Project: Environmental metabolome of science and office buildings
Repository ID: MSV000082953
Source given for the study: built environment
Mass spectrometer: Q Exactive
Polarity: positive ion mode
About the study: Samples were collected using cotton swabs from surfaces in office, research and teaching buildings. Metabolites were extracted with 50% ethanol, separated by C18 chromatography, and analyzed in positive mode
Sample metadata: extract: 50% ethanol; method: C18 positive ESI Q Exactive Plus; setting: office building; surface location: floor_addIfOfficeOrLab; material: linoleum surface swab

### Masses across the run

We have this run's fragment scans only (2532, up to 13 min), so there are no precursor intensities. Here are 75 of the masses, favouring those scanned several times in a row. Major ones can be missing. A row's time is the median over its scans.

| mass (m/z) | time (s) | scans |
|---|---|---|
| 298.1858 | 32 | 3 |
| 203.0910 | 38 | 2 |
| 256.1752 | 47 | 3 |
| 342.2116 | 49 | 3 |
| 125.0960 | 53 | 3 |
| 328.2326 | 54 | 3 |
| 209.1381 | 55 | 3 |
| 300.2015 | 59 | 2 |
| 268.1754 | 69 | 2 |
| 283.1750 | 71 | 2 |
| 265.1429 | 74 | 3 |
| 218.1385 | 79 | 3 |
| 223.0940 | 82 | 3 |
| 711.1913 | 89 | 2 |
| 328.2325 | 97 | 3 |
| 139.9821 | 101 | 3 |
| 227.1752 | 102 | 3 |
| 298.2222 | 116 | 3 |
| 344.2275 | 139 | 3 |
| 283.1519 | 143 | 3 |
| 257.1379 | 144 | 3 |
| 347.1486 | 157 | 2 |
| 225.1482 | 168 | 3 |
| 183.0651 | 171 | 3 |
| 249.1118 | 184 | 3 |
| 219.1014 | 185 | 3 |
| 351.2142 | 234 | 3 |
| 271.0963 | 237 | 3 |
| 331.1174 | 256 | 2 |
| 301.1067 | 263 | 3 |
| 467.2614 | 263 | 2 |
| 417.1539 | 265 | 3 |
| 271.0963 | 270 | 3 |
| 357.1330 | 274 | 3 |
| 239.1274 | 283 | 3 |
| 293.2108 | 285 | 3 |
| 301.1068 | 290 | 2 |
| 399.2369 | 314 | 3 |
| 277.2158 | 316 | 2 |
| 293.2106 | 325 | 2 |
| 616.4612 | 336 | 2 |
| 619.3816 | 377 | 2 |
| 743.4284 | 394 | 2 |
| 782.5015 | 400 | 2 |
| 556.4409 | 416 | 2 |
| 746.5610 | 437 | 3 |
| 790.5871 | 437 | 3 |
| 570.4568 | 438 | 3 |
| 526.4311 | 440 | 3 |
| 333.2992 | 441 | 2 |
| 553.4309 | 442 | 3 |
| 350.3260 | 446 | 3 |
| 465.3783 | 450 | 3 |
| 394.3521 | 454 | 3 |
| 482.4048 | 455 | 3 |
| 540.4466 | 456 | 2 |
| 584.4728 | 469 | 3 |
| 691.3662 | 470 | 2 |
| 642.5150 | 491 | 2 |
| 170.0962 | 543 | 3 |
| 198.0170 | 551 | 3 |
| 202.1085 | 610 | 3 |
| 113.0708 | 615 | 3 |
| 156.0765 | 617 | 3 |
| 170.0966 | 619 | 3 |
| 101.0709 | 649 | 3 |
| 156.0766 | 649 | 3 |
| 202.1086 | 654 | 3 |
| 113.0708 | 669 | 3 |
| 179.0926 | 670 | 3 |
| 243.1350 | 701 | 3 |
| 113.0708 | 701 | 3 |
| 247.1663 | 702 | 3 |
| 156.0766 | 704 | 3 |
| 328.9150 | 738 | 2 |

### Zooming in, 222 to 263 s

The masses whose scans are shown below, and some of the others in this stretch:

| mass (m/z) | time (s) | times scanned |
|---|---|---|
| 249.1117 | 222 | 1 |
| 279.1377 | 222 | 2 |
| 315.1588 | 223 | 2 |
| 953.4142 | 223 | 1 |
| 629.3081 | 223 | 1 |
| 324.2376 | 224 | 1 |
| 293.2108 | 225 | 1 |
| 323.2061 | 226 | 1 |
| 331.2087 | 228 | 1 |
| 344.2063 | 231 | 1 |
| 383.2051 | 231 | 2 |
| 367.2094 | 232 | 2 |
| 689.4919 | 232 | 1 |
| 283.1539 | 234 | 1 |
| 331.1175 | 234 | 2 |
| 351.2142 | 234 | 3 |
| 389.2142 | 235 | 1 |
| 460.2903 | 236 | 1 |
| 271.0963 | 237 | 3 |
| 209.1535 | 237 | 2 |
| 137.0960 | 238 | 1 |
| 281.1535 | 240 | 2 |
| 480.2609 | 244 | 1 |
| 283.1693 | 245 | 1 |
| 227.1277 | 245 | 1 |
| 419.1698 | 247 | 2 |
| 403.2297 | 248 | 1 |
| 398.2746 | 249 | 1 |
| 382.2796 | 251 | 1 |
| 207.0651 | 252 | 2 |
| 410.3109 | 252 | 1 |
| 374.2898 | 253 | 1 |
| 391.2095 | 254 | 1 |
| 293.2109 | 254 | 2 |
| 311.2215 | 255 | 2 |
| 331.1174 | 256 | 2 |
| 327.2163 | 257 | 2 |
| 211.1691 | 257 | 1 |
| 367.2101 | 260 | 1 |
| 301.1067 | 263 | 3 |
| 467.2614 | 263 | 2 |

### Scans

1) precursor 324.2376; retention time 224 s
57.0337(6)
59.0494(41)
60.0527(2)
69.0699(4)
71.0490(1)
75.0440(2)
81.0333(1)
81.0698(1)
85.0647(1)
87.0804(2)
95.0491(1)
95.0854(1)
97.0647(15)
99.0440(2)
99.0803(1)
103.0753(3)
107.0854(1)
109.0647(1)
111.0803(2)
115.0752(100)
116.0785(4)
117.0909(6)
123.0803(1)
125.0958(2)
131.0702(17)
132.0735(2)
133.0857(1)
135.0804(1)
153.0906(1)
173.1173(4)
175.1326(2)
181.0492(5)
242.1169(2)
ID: Ion C15H34NO6+, likely [M+NH4]+ of C15H30O6; structure open. Confidence 0.96.
Peaks:
- 57.0337 = C3H5O+
- 59.0494 = C3H7O+
- 69.0699 = C5H9+
- 97.0647 = C6H9O+
- 115.0752 = C6H11O2+
- 117.0909 = C6H13O2+
- 131.0702 = C6H11O3+

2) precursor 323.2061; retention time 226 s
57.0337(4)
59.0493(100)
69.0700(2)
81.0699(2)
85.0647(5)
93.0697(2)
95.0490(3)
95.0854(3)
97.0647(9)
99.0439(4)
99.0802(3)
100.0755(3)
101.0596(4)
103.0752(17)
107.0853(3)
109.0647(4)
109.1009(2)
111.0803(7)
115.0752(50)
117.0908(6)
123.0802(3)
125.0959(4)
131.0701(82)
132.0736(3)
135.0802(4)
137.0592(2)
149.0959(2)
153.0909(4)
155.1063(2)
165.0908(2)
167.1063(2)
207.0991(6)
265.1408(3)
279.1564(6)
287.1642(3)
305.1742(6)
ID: Ion C15H31O7+, likely [M+H]+ of C15H30O7; structure open. Confidence 0.92.
Peaks:
- 57.0337 = C3H5O+
- 59.0493 = C3H7O+
- 85.0647 = C5H9O+
- 97.0647 = C6H9O+
- 99.0439 = C5H7O2+
- 103.0752 = C5H11O2+
- 109.0647 = C7H9O+
- 111.0803 = C7H11O+
- 115.0752 = C6H11O2+
- 117.0908 = C6H13O2+
- 125.0959 = C8H13O+
- 131.0701 = C6H11O3+
Chance of each structure for C15H30O7 [M+H]+:
- CC(O)COC(C)COC(C)COC(C)COC(C)C(=O)O (in silico), p=0.16
- CC(O)COC(C)COC(C)COC(C)COCCC(=O)O, p=0.03
- other, p=0.81

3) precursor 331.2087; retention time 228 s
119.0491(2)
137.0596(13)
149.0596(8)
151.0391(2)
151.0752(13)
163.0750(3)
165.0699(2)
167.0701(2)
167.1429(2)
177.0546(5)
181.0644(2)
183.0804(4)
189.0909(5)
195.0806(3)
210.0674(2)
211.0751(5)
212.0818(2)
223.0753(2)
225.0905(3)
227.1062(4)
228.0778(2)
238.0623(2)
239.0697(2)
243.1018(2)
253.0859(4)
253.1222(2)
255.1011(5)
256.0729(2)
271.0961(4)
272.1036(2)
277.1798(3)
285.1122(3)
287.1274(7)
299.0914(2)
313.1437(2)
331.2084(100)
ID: Best ion formula, uncertain: C15H32NaO6+. Another ion of the same compound would help confirm this.

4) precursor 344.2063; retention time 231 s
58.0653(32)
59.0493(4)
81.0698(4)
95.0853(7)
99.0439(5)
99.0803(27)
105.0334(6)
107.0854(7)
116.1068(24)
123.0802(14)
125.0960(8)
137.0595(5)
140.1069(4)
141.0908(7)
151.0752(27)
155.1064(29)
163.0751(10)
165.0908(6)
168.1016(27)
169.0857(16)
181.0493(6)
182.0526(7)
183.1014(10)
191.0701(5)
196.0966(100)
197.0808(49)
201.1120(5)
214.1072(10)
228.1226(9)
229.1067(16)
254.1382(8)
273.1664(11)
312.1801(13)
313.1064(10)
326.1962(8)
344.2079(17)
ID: Ion C17H30NO6+, likely [M+H]+ of C17H29NO6; structure open. Confidence 0.92.
Peaks:
- 58.0653 = C3H8N+
- 95.0853 = C7H11+
- 99.0439 = C5H7O2+
- 99.0803 = C6H11O+
- 105.0334 = C7H5O+
- 107.0854 = C8H11+
- 116.1068 = C6H14NO+
- 123.0802 = C8H11O+
- 125.0960 = C8H13O+
- 137.0595 = C8H9O2+
- 140.1069 = C8H14NO+
- 141.0908 = C8H13O2+
- 151.0752 = C9H11O2+
- 155.1064 = C9H15O2+
- 163.0751 = C10H11O2+
- 165.0908 = C10H13O2+
- 168.1016 = C9H14NO2+
- 169.0857 = C9H13O3+
- 181.0493 = C9H9O4+
- 183.1014 = C10H15O3+
- 196.0966 = C10H14NO3+
- 197.0808 = C10H13O4+
- 201.1120 = C10H17O4+
- 214.1072 = C10H16NO4+
- 228.1226 = C11H18NO4+
- 229.1067 = C11H17O5+
- 254.1382 = C13H20NO4+ loss of C4H10O2
- 312.1801 = C16H26NO5+ loss of CH4O
- 326.1962 = C17H28NO5+ loss of H2O
- 344.2079 = C17H30NO6+ (precursor)

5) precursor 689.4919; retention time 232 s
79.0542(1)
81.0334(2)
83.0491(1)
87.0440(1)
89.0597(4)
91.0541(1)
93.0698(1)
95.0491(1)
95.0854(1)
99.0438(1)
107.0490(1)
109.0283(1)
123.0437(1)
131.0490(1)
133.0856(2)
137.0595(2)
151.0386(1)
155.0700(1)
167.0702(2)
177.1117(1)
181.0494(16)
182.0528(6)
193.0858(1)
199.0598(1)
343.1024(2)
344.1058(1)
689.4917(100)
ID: By mass alone: 167.0702 C9H11O3+, 155.0700 C8H11O3+, 133.0856 C6H13O3+, 123.0437 C7H7O2+, 109.0283 C6H5O2+, 95.0491 C6H7O+, 89.0597 C4H9O2+, 87.0440 C4H7O2+, 83.0491 C5H7O+, 81.0334 C5H5O+, 79.0542 C6H7+. Possible markers: 89.0597 (polyethylene glycol unit).

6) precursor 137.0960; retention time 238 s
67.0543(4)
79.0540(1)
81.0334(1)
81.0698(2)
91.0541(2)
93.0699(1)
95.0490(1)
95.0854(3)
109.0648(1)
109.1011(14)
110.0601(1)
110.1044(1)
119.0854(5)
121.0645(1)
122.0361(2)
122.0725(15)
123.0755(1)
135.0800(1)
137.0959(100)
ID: Composition C9H13O+; not identified further. Confidence 1.00.
Peaks:
- 67.0543 = C5H7+ loss of C4H6O
- 81.0698 = C6H9+ loss of C3H4O
- 91.0541 = C7H7+ loss of C2H6O
- 93.0699 = C7H9+ loss of C2H4O
- 95.0490 = C6H7O+ loss of C3H6
- 95.0854 = C7H11+ loss of C2H2O
- 109.0648 = C7H9O+ loss of C2H4
- 109.1011 = C8H13+ loss of CO
- 119.0854 = C9H11+ loss of H2O
- 121.0645 = C8H9O+ loss of CH4
- 122.0725 = C8H10O+•
- 137.0959 = C9H13O+ (precursor)

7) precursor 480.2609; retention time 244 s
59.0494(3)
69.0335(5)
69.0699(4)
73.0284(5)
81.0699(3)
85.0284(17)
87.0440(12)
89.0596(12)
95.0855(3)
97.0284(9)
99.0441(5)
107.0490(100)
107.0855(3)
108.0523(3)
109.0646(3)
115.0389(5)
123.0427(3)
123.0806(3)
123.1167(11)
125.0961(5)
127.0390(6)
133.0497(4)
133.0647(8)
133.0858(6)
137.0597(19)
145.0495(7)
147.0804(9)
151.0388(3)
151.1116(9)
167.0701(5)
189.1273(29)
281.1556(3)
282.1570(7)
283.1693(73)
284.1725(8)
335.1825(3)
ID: Likely OCC1OC(OC(CCCCc2ccc(O)cc2)CCc2ccc(O)cc2)C(O)C(O)C1O or a close isomer (C25H34O8, [M+NH4]+). Confidence 0.75. Likely class: Diarylheptanoids.
Peaks:
- 69.0335 = C4H5O+
- 69.0699 = C5H9+
- 73.0284 = C3H5O2+
- 85.0284 = C4H5O2+
- 87.0440 = C4H7O2+
- 89.0596 = C4H9O2+
- 97.0284 = C5H5O2+
- 99.0441 = C5H7O2+
- 107.0490 = C7H7O+
- 115.0389 = C5H7O3+
- 123.1167 = C9H15+
- 125.0961 = C8H13O+
- 127.0390 = C6H7O3+
- 133.0647 = C9H9O+
- 133.0858 = C6H13O3+
- 137.0597 = C8H9O2+
- 145.0495 = C6H9O4+
- 147.0804 = C10H11O+
- 151.1116 = C10H15O+
- 167.0701 = C9H11O3+
- 189.1273 = C13H17O+
- 283.1693 = C19H23O2+

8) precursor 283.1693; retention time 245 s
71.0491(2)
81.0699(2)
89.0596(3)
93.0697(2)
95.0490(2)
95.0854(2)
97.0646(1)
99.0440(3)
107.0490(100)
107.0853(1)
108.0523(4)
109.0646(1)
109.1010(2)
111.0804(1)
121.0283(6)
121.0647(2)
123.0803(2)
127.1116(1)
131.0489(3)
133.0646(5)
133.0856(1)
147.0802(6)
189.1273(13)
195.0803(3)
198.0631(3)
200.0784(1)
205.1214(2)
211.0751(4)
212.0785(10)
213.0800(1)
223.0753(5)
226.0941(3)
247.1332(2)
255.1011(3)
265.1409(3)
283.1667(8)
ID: Composition C19H23O2+; not identified further. Confidence 1.00.
Peaks:
- 107.0490 = C7H7O+
- 121.0283 = C7H5O2+
- 133.0646 = C9H9O+
- 147.0802 = C10H11O+
- 189.1273 = C13H17O+ loss of C6H6O
- 283.1667 = C19H23O2+ (precursor)
Chance of each structure for C19H24O3 [M+H-H2O]+:
- Centrolobol, Oc1ccc(CCCCC(O)CCc2ccc(O)cc2)cc1, p=0.10
- other, p=0.90

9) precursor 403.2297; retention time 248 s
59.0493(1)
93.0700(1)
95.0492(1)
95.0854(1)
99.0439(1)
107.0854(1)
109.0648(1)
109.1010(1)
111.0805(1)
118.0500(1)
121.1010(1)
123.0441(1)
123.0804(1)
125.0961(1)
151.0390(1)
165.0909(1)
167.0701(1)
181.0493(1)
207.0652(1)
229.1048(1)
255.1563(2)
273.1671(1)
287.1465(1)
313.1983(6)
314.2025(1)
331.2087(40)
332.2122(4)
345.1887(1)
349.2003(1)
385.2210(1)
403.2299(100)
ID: Ion C18H36NaO8+, likely [M+Na]+ of C18H36O8; structure open. Confidence 0.91. Likely class: Carboxylic acids and derivatives.
Peaks:
- 255.1563 = C12H24NaO4+
- 313.1983 = C15H30NaO5+ loss of C3H6O3
- 331.2087 = C15H32NaO6+ loss of C3H4O2
- 403.2299 = C18H36NaO8+ (precursor)

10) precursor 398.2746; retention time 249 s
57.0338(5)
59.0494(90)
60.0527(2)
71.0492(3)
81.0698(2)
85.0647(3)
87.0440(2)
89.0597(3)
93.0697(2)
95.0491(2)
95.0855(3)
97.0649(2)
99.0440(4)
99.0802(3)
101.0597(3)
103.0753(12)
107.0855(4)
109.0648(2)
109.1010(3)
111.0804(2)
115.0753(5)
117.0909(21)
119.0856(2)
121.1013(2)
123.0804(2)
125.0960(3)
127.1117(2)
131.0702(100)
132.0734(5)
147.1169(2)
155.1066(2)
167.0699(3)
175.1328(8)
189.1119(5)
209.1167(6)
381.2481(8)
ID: Comes out with scan 9, and the two masses fit one molecule, C18H36O8, as [M+Na]+ there and [M+NH4]+ here. So this ion is probably C18H40NO8+.
Peaks:
- 57.0338 = C3H5O+
- 59.0494 = C3H7O+
- 103.0753 = C5H11O2+
- 115.0753 = C6H11O2+
- 117.0909 = C6H13O2+
- 131.0702 = C6H11O3+
- 175.1328 = C9H19O3+
- 189.1119 = C9H17O4+
- 209.1167 = C12H17O3+
- 381.2481 = C18H37O8+ loss of NH3
Chance of each structure for C18H36O8 [M+NH4]+:
- CC(O)COC(C)COC(C)COC(C)COC(C)COC(C)C(=O)O (in silico), p=0.20
- CC(O)COC(C)COC(C)COC(C)C(=O)OC(C)COC(C)CO, p=0.03
- other, p=0.77

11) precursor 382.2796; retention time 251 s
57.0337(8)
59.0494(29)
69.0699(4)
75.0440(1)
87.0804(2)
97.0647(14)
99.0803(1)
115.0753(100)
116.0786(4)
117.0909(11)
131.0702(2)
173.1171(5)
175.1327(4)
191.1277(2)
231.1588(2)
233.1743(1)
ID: Ion C18H40NO7+, likely [M+NH4]+ of C18H36O7; structure open. Confidence 0.97. Likely class: Organooxygen compounds.
Peaks:
- 57.0337 = C3H5O+
- 59.0494 = C3H7O+
- 97.0647 = C6H9O+
- 115.0753 = C6H11O2+
- 117.0909 = C6H13O2+
- 173.1171 = C9H17O3+

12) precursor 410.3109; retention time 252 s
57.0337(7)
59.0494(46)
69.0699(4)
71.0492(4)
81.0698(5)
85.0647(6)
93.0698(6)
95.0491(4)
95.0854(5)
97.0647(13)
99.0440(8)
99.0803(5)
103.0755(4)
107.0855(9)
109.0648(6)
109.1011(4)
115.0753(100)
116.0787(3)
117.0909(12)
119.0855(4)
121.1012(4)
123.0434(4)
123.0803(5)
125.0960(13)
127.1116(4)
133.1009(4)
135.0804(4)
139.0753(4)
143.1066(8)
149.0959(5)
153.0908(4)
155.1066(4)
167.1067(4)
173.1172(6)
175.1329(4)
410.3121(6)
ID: Candidate ion formulas, none certain: C20H44NO7+ 0.74. If right, neutral C20H40O7, [M+NH4]+. If C20H44NO7+: assigned product ions: 175.1329 C9H19O3+, 173.1172 C9H17O3+, 167.1067 C10H15O2+, 149.0959 C10H13O+, 143.1066 C8H15O2+, 139.0753 C8H11O2+, 125.0960 C8H13O+, 123.0803 C8H11O+, 119.0855 C9H11+, 117.0909 C6H13O2+, 115.0753 C6H11O2+, 109.0648 C7H9O+, 107.0855 C8H11+, 99.0803 C6H11O+, 99.0440 C5H7O2+, 97.0647 C6H9O+, 95.0854 C7H11+, 95.0491 C6H7O+, 93.0698 C7H9+, 85.0647 C5H9O+, 81.0698 C6H9+, 71.0492 C4H7O+, 69.0699 C5H9+, 59.0494 C3H7O+, 57.0337 C3H5O+.

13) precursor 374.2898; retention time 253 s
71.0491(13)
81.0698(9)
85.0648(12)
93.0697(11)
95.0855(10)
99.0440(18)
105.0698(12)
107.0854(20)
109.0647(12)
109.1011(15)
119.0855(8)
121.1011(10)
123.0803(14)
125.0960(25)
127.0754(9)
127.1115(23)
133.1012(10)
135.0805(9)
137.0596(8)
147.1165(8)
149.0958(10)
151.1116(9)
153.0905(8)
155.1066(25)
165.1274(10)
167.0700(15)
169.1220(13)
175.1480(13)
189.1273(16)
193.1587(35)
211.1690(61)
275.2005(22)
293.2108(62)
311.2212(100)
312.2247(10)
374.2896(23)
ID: Best ion formula, uncertain: C20H40NO5+. This scan alone may not settle the call. Confidence 0.89.
Peaks:
- 71.0491 = C4H7O+
- 81.0698 = C6H9+
- 85.0648 = C5H9O+
- 93.0697 = C7H9+
- 95.0855 = C7H11+
- 99.0440 = C5H7O2+
- 105.0698 = C8H9+
- 107.0854 = C8H11+
- 109.0647 = C7H9O+
- 109.1011 = C8H13+
- 119.0855 = C9H11+
- 121.1011 = C9H13+
- 123.0803 = C8H11O+
- 125.0960 = C8H13O+
- 127.0754 = C7H11O2+
- 127.1115 = C8H15O+
- 133.1012 = C10H13+
- 135.0805 = C9H11O+
- 137.0596 = C8H9O2+
- 147.1165 = C11H15+
- 149.0958 = C10H13O+
- 151.1116 = C10H15O+
- 153.0905 = C9H13O2+
- 155.1066 = C9H15O2+
- 165.1274 = C11H17O+
- 167.0700 = C9H11O3+
- 169.1220 = C10H17O2+
- 175.1480 = C13H19+
- 189.1273 = C13H17O+
- 193.1587 = C13H21O+
- 211.1690 = C13H23O2+
- 275.2005 = C18H27O2+
- 293.2108 = C18H29O3+
- 311.2212 = C18H31O4+
- 374.2896 = C20H40NO5+ (precursor)

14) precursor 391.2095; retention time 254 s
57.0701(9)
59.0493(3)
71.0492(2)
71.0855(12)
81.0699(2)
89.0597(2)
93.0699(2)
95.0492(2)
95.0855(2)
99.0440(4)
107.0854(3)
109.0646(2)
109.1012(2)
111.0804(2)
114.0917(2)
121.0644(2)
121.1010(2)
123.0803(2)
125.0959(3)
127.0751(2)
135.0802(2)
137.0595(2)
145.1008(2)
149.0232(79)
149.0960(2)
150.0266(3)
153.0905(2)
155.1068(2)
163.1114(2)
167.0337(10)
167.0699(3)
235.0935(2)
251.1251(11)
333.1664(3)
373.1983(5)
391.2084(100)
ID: Best ion formula, uncertain: C20H32NaO6+. Confidence 0.67.
Peaks:
- 57.0701 = C4H9+
- 71.0855 = C5H11+
- 99.0440 = C5H7O2+
- 149.0232 = C8H5O3+
- 167.0337 = C8H7O4+
- 251.1251 = C12H20NaO4+
- 373.1983 = C20H30NaO5+ loss of H2O
- 391.2084 = C20H32NaO6+ (precursor)

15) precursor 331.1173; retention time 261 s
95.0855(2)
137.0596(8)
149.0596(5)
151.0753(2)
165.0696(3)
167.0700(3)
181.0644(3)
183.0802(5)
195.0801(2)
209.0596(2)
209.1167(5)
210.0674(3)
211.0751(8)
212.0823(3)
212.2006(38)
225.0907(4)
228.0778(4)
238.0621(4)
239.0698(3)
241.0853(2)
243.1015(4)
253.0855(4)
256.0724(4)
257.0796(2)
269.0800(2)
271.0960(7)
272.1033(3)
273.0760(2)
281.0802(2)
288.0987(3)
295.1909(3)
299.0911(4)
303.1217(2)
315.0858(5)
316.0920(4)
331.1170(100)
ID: Ion C18H19O6+, likely [M+H]+ of C18H18O6; structure open. This scan alone may not settle the call. Confidence 0.86.
Peaks:
- 95.0855 = C7H11+
- 137.0596 = C8H9O2+
- 149.0596 = C9H9O2+
- 151.0753 = C9H11O2+
- 165.0696 = C13H9+
- 167.0700 = C9H11O3+
- 181.0644 = C13H9O+
- 183.0802 = C13H11O+
- 195.0801 = C14H11O+
- 209.0596 = C14H9O2+
- 211.0751 = C14H11O2+
- 225.0907 = C15H13O2+
- 228.0778 = C14H12O3+•
- 238.0621 = C15H10O3+•
- 239.0698 = C15H11O3+ loss of C3H8O3
- 241.0853 = C15H13O3+ loss of C3H6O3
- 243.1015 = C15H15O3+ loss of C3H4O3
- 253.0855 = C16H13O3+ loss of C2H6O3
- 256.0724 = C15H12O4+•
- 257.0796 = C15H13O4+ loss of C3H6O2
- 269.0800 = C16H13O4+ loss of C2H6O2
- 271.0960 = C16H15O4+ loss of C2H4O2
- 273.0760 = C15H13O5+ loss of C3H6O
- 281.0802 = C17H13O4+
- 299.0911 = C17H15O5+ loss of CH4O
- 303.1217 = C17H19O5+ loss of CO
- 315.0858 = C17H15O6+ loss of CH4
- 331.1170 = C18H19O6+ (precursor)

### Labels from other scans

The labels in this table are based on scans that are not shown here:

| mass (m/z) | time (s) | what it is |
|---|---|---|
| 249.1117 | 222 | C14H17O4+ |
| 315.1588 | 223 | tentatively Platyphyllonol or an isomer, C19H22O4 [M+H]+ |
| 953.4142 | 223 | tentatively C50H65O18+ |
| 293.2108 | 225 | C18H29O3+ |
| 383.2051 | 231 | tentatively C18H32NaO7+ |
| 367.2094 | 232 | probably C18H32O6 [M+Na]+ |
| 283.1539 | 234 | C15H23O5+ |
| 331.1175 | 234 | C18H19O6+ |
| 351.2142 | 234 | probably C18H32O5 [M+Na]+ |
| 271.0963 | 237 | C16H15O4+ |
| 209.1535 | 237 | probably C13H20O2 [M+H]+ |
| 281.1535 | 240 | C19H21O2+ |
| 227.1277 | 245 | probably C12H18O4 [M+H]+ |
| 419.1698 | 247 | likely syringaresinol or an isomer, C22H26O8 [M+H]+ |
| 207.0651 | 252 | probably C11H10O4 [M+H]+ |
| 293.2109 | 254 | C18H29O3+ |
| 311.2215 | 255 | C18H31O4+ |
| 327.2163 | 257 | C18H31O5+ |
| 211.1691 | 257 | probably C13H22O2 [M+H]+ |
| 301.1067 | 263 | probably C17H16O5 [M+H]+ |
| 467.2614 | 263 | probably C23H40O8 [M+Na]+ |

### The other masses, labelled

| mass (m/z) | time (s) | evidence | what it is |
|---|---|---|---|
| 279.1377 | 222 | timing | probably [M+H-2H2O]+ of the molecule that gives 315.1588 (tentatively Platyphyllonol or an isomer) |
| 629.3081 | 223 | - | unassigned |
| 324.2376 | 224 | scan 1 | probably C15H30O6 [M+NH4]+ |
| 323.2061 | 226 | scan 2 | probably C15H30O7 [M+H]+ |
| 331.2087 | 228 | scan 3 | tentatively C15H32NaO6+ |
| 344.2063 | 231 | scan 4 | probably C17H29NO6 [M+H]+ |
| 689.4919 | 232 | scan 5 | unassigned |
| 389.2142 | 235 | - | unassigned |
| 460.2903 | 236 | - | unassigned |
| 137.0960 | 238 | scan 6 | C9H13O+ |
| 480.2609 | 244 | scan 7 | likely OCC1OC(OC(CCCCc2ccc(O)cc2)CCc2ccc(O)cc2)C(O)C(O)C1O or an isomer, C25H34O8 [M+NH4]+ |
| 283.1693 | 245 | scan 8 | C19H23O2+ |
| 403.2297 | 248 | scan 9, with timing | probably [M+Na]+ of the molecule that gives 398.2746 (C18H36O8) |
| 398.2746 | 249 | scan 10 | probably C18H36O8 [M+NH4]+ |
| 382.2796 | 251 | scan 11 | probably C18H36O7 [M+NH4]+ |
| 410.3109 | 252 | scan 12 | unassigned |
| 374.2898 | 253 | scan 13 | tentatively C20H40NO5+ |
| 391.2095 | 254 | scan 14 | tentatively C20H32NaO6+ |
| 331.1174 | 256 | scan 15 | probably C18H18O6 [M+H]+ |
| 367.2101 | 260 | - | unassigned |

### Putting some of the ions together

- At 223 s, 2 masses probably come from one molecule, tentatively Platyphyllonol or an isomer (C19H22O4): 315.1588 [M+H]+ and 279.1377 [M+H-2H2O]+.
- At 249 s, 2 masses probably come from one molecule, C18H36O8: 398.2746 [M+NH4]+ and 403.2297 [M+Na]+.